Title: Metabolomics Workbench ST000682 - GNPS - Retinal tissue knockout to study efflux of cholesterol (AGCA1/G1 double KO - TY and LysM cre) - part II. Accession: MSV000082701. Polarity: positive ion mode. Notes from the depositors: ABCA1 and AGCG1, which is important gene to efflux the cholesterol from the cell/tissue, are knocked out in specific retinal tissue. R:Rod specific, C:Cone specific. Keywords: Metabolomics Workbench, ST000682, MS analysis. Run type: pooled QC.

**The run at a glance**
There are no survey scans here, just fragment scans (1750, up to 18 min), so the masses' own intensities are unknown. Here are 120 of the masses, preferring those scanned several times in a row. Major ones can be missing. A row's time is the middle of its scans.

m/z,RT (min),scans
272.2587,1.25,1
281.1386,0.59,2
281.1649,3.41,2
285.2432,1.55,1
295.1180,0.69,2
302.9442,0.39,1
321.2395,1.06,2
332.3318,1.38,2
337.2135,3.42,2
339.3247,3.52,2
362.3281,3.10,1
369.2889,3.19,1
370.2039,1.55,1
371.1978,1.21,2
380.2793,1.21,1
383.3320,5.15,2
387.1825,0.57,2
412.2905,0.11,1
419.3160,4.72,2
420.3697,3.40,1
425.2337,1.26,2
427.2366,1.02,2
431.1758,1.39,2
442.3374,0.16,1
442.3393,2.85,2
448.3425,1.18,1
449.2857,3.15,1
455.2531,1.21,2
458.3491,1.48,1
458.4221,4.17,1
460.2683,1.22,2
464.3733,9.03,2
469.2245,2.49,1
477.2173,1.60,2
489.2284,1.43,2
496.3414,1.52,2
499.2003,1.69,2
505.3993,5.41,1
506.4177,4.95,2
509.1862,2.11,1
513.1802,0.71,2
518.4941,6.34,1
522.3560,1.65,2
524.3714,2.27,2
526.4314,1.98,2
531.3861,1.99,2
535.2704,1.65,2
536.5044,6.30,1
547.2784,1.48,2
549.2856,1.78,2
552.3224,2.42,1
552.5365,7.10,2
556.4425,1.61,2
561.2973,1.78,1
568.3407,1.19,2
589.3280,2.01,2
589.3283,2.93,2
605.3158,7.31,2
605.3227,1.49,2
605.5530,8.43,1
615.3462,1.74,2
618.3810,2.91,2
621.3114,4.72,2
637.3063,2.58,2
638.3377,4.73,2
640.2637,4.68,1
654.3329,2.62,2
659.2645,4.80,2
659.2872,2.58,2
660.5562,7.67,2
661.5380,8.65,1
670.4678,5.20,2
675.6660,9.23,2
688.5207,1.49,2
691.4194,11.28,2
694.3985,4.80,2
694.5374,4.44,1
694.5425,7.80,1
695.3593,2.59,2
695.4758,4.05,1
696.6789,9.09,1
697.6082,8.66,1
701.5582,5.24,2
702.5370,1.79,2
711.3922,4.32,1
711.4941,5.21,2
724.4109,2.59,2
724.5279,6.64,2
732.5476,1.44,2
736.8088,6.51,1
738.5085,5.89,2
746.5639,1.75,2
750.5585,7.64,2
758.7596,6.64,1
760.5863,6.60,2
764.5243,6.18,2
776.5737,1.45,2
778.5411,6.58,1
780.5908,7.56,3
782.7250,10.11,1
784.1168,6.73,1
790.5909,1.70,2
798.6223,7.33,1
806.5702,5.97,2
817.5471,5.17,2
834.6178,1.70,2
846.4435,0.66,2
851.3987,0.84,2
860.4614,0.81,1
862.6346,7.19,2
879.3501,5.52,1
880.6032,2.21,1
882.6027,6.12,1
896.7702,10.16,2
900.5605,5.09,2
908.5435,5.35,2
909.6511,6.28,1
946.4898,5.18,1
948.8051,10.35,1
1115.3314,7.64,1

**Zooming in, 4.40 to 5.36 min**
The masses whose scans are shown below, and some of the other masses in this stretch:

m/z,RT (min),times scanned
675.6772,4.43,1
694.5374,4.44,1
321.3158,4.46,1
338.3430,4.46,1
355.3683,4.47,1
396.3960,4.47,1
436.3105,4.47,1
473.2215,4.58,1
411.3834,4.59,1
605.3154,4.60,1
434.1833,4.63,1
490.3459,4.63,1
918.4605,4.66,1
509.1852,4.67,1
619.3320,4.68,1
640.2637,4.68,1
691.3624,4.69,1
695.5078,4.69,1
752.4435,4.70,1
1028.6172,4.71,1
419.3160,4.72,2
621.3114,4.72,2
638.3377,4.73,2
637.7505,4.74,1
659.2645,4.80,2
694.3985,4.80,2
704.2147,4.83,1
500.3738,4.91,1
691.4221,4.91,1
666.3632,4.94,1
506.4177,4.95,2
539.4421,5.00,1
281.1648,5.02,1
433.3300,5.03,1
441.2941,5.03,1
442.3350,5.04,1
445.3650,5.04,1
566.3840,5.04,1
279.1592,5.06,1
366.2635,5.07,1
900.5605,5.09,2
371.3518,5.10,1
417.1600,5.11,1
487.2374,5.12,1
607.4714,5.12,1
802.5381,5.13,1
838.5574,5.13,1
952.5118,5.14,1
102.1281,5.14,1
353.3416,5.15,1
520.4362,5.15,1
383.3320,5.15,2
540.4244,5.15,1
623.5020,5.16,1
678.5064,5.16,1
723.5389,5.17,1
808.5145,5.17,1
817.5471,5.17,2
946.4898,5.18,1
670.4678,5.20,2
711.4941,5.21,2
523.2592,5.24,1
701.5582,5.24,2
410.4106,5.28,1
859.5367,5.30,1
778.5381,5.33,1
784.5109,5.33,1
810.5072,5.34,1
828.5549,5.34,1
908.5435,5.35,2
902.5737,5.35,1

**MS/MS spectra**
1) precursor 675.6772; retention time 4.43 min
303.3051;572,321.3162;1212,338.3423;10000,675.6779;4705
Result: Composition C44H87N2O2+; not identified further.
Assigned peaks: 675.6779: precursor; 338.3423: C22H44NO+; 321.3162: C22H41O+; 303.3051: C22H39+

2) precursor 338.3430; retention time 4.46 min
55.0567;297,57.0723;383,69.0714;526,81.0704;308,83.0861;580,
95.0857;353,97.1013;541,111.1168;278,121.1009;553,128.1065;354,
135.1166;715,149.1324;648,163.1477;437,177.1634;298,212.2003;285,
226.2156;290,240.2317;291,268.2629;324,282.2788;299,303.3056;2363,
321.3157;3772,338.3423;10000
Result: Composition C22H44NO+; not identified further.
Assigned peaks: 338.3423: precursor; 321.3157: C22H41O+ (NH3 lost); 303.3056: C22H39+ (H2O + NH3 lost); 282.2788: C18H36NO+ (C4H8 lost); 268.2629: C17H34NO+ (C5H10 lost); 240.2317: C15H30NO+ (C7H14 lost); 226.2156: C14H28NO+; 212.2003: C13H26NO+; 177.1634: C13H21+; 163.1477: C12H19+; 149.1324: C11H17+; 135.1166: C10H15+; 128.1065: C7H14NO+; 121.1009: C9H13+; 111.1168: C8H15+; 97.1013: C7H13+; 95.0857: C7H11+; 83.0861: C6H11+; 81.0704: C6H9+

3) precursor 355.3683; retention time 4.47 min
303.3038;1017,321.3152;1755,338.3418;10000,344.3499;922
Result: Composition C22H47N2O+; not identified further.
Assigned peaks: 338.3418: C22H44NO+ (NH3 lost)

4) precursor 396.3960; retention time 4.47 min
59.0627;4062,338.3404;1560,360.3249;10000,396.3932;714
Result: Composition C24H50N3O+; not identified further. This ion alone may not settle the call. Some main peaks are unassigned, so the spectrum may be mixed.

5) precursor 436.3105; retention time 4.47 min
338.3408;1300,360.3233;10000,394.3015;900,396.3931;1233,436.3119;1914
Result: Formula candidates: C22H46NO5S+, score 0.14.

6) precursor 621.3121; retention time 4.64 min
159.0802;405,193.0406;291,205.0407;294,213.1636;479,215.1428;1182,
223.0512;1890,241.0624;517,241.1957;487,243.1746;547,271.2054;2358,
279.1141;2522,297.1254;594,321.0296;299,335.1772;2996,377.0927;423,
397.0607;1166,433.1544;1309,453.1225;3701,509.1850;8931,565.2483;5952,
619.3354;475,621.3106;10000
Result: Ion C33H51O7P2+, likely [M+H]+ of C33H50O7P2; structure open.
Assigned peaks: 621.3106: precursor; 565.2483: C29H43O7P2+ (C4H8 lost); 509.1850: C25H35O7P2+; 453.1225: C21H27O7P2+; 433.1544: C19H31O7P2+; 397.0607: C17H19O7P2+; 377.0927: C15H23O7P2+; 279.1141: C15H20O3P+; 271.2054: C19H27O+; 243.1746: C17H23O+; 241.1957: C18H25+; 241.0624: C11H14O4P+; 223.0512: C11H12O3P+; 215.1428: C15H19O+; 213.1636: C16H21+; 159.0802: C11H11O+

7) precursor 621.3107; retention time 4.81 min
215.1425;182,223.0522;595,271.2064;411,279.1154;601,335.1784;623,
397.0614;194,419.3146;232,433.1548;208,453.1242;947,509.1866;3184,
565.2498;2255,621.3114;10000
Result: Ion C33H51O7P2+, likely [M+H]+ of C33H50O7P2; structure open. Likely class: Benzene and substituted derivatives.
Assigned peaks: 621.3114: precursor; 565.2498: C29H43O7P2+ (C4H8 lost); 509.1866: C25H35O7P2+; 453.1242: C21H27O7P2+; 433.1548: C19H31O7P2+; 419.3146: C26H43O4+; 397.0614: C17H19O7P2+; 271.2064: C19H27O+; 223.0522: C11H12O3P+; 215.1425: C15H19O+

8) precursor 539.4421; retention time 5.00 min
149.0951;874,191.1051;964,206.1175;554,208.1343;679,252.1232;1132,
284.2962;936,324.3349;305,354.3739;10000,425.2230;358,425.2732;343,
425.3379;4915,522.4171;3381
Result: Ion formula probably C31H59N2O5+.
Assigned peaks: 522.4171: C31H56NO5+ (NH3 lost); 425.3379: C24H45N2O4+; 354.3739: C23H48NO+; 284.2962: C18H38NO+; 252.1232: C13H18NO4+; 206.1175: C12H16NO2+; 149.0951: C10H13O+

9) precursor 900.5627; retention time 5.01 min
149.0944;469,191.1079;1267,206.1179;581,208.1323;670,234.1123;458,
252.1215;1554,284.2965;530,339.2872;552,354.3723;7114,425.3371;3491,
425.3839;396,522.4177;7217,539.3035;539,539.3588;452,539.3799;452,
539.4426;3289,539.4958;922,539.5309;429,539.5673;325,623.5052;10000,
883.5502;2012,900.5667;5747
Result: Level 4: C47H83NO13P+.
Assigned peaks: 900.5667: precursor; 883.5502: C47H82NO12P+•; 539.3799: C27H55O10+; 539.3588: C30H51O8+; 425.3371: C22H50O5P+; 354.3723: C23H48NO+; 339.2872: C21H39O3+; 252.1215: C13H18NO4+; 234.1123: C13H16NO3+; 208.1323: C12H18NO2+; 206.1179: C12H16NO2+

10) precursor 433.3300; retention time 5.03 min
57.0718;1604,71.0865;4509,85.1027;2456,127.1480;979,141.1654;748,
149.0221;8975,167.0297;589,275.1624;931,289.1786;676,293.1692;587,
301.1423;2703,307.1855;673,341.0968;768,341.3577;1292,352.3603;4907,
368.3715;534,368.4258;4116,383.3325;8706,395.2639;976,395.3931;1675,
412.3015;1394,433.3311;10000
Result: Ion formula probably C27H45O4+.

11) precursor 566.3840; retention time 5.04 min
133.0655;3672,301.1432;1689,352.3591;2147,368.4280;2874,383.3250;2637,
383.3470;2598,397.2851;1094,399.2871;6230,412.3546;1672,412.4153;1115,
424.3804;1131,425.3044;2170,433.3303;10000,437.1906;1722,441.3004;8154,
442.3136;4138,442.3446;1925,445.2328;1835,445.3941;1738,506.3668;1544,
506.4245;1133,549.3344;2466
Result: Ion formula probably C33H53NNaO5+. This ion alone may not settle the call.
Assigned peaks: 441.3004: C28H41O4+; 424.3804: C26H50NO3+; 352.3591: C23H46NO+; 301.1432: C18H21O4+; 133.0655: C9H9O+

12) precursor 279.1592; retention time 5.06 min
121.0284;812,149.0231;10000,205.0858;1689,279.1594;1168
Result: [M+H]+ of C16H22O4; a weak lead is Dibutyl phthalate, CCCCOC(=O)c1ccccc1C(=O)OCCCC or something close to it.
Assigned peaks: 279.1594: precursor; 205.0858: C12H13O3+ (C4H10O lost); 149.0231: C8H5O3+; 121.0284: C7H5O2+

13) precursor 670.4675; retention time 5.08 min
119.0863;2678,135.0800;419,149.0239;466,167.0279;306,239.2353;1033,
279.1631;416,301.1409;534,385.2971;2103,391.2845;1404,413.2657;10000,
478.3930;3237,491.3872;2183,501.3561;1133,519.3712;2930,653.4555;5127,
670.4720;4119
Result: Ion formula probably C40H64NO7+.
Assigned peaks: 670.4720: precursor; 519.3712: C34H49NO3+•; 501.3561: C31H49O5+; 491.3872: C34H51O2+; 413.2657: C26H37O4+; 391.2845: C24H39O4+; 385.2971: C25H39NO2+•; 239.2353: C16H31O+; 149.0239: C8H5O3+; 135.0800: C9H11O+; 119.0863: C9H11+

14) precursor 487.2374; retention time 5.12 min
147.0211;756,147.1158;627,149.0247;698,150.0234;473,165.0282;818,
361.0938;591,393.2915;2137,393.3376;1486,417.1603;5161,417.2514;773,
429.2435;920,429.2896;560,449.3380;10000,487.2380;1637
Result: Ion formula probably C24H41O6P2+. This scan alone may not settle the call. Some main peaks are unassigned, so the spectrum may be mixed.

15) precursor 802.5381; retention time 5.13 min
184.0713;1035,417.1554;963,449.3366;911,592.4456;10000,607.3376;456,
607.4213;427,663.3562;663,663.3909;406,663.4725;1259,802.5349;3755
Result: A weak lead: PC 38:7;O, C46H78NO9P, [M+H-H2O]+.
Assigned peaks: 802.5349: precursor; 663.4725: C39H68O6P+; 607.3376: C33H52O8P+; 449.3366: C24H50O5P+

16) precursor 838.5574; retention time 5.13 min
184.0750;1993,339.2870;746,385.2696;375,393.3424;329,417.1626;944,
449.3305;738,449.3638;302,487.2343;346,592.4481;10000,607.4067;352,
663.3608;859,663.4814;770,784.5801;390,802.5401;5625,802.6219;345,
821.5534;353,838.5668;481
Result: Ion formula probably C46H81NO10P+. The call may need more than this one scan.
Assigned peaks: 838.5668: precursor; 802.5401: C46H77NO8P+ (2 H2O lost); 592.4481: C35H63NO4P+; 339.2870: C21H39O3+; 184.0750: C12H10NO+

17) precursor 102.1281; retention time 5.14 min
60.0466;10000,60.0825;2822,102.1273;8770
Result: Ion formula probably C6H16N+.

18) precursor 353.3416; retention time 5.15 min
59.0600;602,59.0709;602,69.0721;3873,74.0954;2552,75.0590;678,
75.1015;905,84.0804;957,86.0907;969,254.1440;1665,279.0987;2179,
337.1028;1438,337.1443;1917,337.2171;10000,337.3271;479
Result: Low-mass fragments fit 84.0804 C5H10N+, 74.0954 C4H12N+, 59.0600 C2H7N2+.

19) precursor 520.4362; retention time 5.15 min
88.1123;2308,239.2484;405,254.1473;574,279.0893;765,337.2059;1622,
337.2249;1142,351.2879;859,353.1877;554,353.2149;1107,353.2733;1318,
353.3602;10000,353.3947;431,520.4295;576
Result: Ion formula probably C32H58NO4+. This scan alone may not settle the call.

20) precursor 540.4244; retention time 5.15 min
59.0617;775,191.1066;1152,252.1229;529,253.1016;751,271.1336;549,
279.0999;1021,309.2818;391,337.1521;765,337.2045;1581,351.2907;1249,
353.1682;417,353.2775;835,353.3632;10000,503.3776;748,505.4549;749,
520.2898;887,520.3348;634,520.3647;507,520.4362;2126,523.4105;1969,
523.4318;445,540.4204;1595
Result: Ion formula probably C31H58NO6+. This scan alone may not settle the call.
Assigned peaks: 540.4204: precursor; 351.2907: C22H39O3+; 271.1336: C17H19O3+; 252.1229: C13H18NO4+; 191.1066: C12H15O2+

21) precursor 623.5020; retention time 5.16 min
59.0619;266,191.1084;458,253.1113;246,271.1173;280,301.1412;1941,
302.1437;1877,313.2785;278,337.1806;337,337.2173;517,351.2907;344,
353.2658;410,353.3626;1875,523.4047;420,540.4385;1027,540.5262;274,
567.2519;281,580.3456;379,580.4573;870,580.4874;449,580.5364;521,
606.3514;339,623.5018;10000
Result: No confident match or formula.

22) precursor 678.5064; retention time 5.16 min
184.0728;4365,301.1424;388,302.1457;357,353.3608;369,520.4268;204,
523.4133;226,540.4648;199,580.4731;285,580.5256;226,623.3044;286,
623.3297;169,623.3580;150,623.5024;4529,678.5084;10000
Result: Level 3: PC 28:0 | C36H72NO8P | [M+H]+.
Assigned peaks: 678.5084: precursor; 623.5024: C34H72O7P+ (C2HNO lost); 580.5256: C36H70NO4+ (H3PO4 lost); 523.4133: C28H60O6P+; 184.0728: C5H15NO4P+

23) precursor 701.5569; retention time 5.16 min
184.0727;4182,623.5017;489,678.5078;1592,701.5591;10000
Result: Fragments are those of a sphingomyelin. Mass fits SM 34:2;O2, C39H77N2O6P, as [M+H]+.
Assigned peaks: 701.5591: precursor; 184.0727: C5H15NO4P+

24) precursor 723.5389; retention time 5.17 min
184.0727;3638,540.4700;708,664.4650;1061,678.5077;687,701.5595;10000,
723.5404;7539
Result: Elutes with scan 23, and together they fit one molecule, C39H77N2O6P, as [M+H]+ there and [M+Na]+ here. The ion is then C39H77N2NaO6P+.

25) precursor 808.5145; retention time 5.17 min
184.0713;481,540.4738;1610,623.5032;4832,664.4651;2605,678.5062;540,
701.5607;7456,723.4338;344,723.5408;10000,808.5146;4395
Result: [M+H]+ of PS 38:6, C44H74NO10P (rule-based lipid annotation).
Assigned peaks: 808.5146: precursor; 701.5607: C43H75NO6+•

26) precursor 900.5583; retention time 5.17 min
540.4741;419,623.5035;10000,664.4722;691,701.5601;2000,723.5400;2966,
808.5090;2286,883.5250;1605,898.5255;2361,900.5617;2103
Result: Composition C47H83NO13P+; not identified further.
Assigned peaks: 900.5617: precursor; 808.5090: C44H75NO10P+ (C3H8O3 lost); 723.5400: C42H75O9+; 701.5601: C44H78O4P+; 664.4722: C38H67NO6P+

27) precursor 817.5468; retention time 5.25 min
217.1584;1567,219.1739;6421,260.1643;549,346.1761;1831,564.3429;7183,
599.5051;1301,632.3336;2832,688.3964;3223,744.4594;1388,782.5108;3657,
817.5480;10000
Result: Ion C48H73N4O7+, likely [M+NH4]+ of C48H69N3O7; structure open. Likely class: Benzene and substituted derivatives.
Assigned peaks: 817.5480: precursor; 782.5108: C48H68N3O6+ (H2O + NH3 lost); 744.4594: C44H62N3O7+ (C4H11N lost); 688.3964: C40H54N3O7+; 632.3336: C36H46N3O7+; 564.3429: C33H46N3O5+; 346.1761: C18H24N3O4+; 260.1643: C16H22NO2+; 219.1739: C15H23O+; 217.1584: C15H21O+
Candidates for C48H69N3O7 [M+NH4]+, with the chance of each: 0.12 CC(C)(C)c1cc(Cn2c(=O)n(Cc3cc(C(C)(C)C)c(O)c(C(C)(C)C)c3)c(=O)n(C(O)c3cc(C(C)(C)C)c(O)c(C(C)(C)C)c3)c2=O)cc(C(C)(C)C)c1O (in silico); 0.04 CC(C)(C)c1cc(Cn2c(=O)n(Cc3cc(C(C)(C)C)c(O)c(C(C)(C)C)c3)c(=O)n(Cc3cc(C(C)(C)C)c(O)c(C(C)(C)CO)c3)c2=O)cc(C(C)(C)C)c1O (in silico); 0.84 none of these

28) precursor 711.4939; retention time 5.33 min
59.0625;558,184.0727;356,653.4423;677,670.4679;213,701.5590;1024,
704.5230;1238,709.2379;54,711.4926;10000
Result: Ion formula probably C42H67N2O7+. This ion alone may not settle the call.

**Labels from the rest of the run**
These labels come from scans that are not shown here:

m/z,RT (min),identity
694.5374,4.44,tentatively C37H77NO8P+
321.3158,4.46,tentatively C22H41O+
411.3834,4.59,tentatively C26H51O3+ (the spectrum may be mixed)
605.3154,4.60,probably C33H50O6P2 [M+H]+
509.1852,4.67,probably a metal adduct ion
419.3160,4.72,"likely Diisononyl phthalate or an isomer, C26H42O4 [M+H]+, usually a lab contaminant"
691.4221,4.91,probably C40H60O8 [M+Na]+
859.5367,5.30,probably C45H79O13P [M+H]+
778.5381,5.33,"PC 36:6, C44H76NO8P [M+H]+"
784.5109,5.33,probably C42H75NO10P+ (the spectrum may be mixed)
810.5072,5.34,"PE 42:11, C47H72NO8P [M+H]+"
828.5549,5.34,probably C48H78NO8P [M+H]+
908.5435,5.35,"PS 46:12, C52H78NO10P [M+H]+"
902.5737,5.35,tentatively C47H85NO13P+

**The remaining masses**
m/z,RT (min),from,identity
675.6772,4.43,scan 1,C44H87N2O2+
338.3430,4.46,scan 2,C22H44NO+
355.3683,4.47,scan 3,C22H47N2O+
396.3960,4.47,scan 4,probably C24H50N3O+ (the spectrum may be mixed)
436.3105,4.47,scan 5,unlabelled
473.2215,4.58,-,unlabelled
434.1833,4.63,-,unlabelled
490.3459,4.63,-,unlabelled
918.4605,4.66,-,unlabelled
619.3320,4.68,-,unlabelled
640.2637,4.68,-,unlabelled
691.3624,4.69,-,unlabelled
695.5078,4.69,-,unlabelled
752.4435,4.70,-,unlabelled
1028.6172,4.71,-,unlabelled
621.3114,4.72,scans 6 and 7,probably C33H50O7P2 [M+H]+
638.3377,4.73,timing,probably [M+NH4]+ of the molecule that gives 621.3114 (C33H50O7P2)
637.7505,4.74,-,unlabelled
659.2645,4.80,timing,probably [M+K]+ of the molecule that gives 621.3114 (C33H50O7P2)
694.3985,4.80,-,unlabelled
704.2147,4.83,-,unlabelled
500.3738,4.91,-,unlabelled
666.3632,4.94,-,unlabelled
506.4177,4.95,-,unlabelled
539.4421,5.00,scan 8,tentatively C31H59N2O5+
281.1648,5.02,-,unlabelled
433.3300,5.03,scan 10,tentatively C27H45O4+
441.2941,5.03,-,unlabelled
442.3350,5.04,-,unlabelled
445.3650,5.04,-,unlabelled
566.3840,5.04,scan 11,tentatively C33H53NNaO5+
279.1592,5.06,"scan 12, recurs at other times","tentatively Dibutyl phthalate or an isomer, C16H22O4 [M+H]+, usually a lab contaminant (perhaps background, or a peak's tail)"
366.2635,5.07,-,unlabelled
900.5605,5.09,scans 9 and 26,C47H83NO13P+
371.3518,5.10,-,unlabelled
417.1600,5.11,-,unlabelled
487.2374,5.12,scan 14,tentatively C24H41O6P2+ (the spectrum may be mixed)
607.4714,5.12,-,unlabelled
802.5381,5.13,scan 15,"tentatively PC 38:7;O, C46H78NO9P [M+H-H2O]+"
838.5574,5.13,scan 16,tentatively C46H81NO10P+
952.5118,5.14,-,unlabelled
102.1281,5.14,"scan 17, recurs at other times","tentatively C6H16N+ (perhaps background, or a peak's tail)"
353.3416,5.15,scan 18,unlabelled
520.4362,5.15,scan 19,tentatively C32H58NO4+
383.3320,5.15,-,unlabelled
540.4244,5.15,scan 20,tentatively C31H58NO6+
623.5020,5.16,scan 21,unlabelled
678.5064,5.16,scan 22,"PC 28:0, C36H72NO8P [M+H]+"
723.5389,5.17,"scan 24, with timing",probably [M+Na]+ of the molecule that gives 701.5582 (SM 34:2;O2)
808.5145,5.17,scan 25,"PS 38:6, C44H74NO10P [M+H]+"
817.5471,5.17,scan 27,probably C48H69N3O7 [M+NH4]+
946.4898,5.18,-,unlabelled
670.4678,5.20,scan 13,tentatively C40H64NO7+
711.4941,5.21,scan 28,tentatively C42H67N2O7+
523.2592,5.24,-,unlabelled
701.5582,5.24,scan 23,"SM 34:2;O2, C39H77N2O6P [M+H]+"
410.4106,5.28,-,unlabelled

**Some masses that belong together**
- At 4.72 min, 3 masses probably come from one molecule, C33H50O7P2: 621.3114 [M+H]+, 638.3377 [M+NH4]+ and 659.2645 [M+K]+.
- At 5.24 min, 2 masses probably come from one molecule, SM 34:2;O2 (C39H77N2O6P): 701.5582 [M+H]+ and 723.5389 [M+Na]+.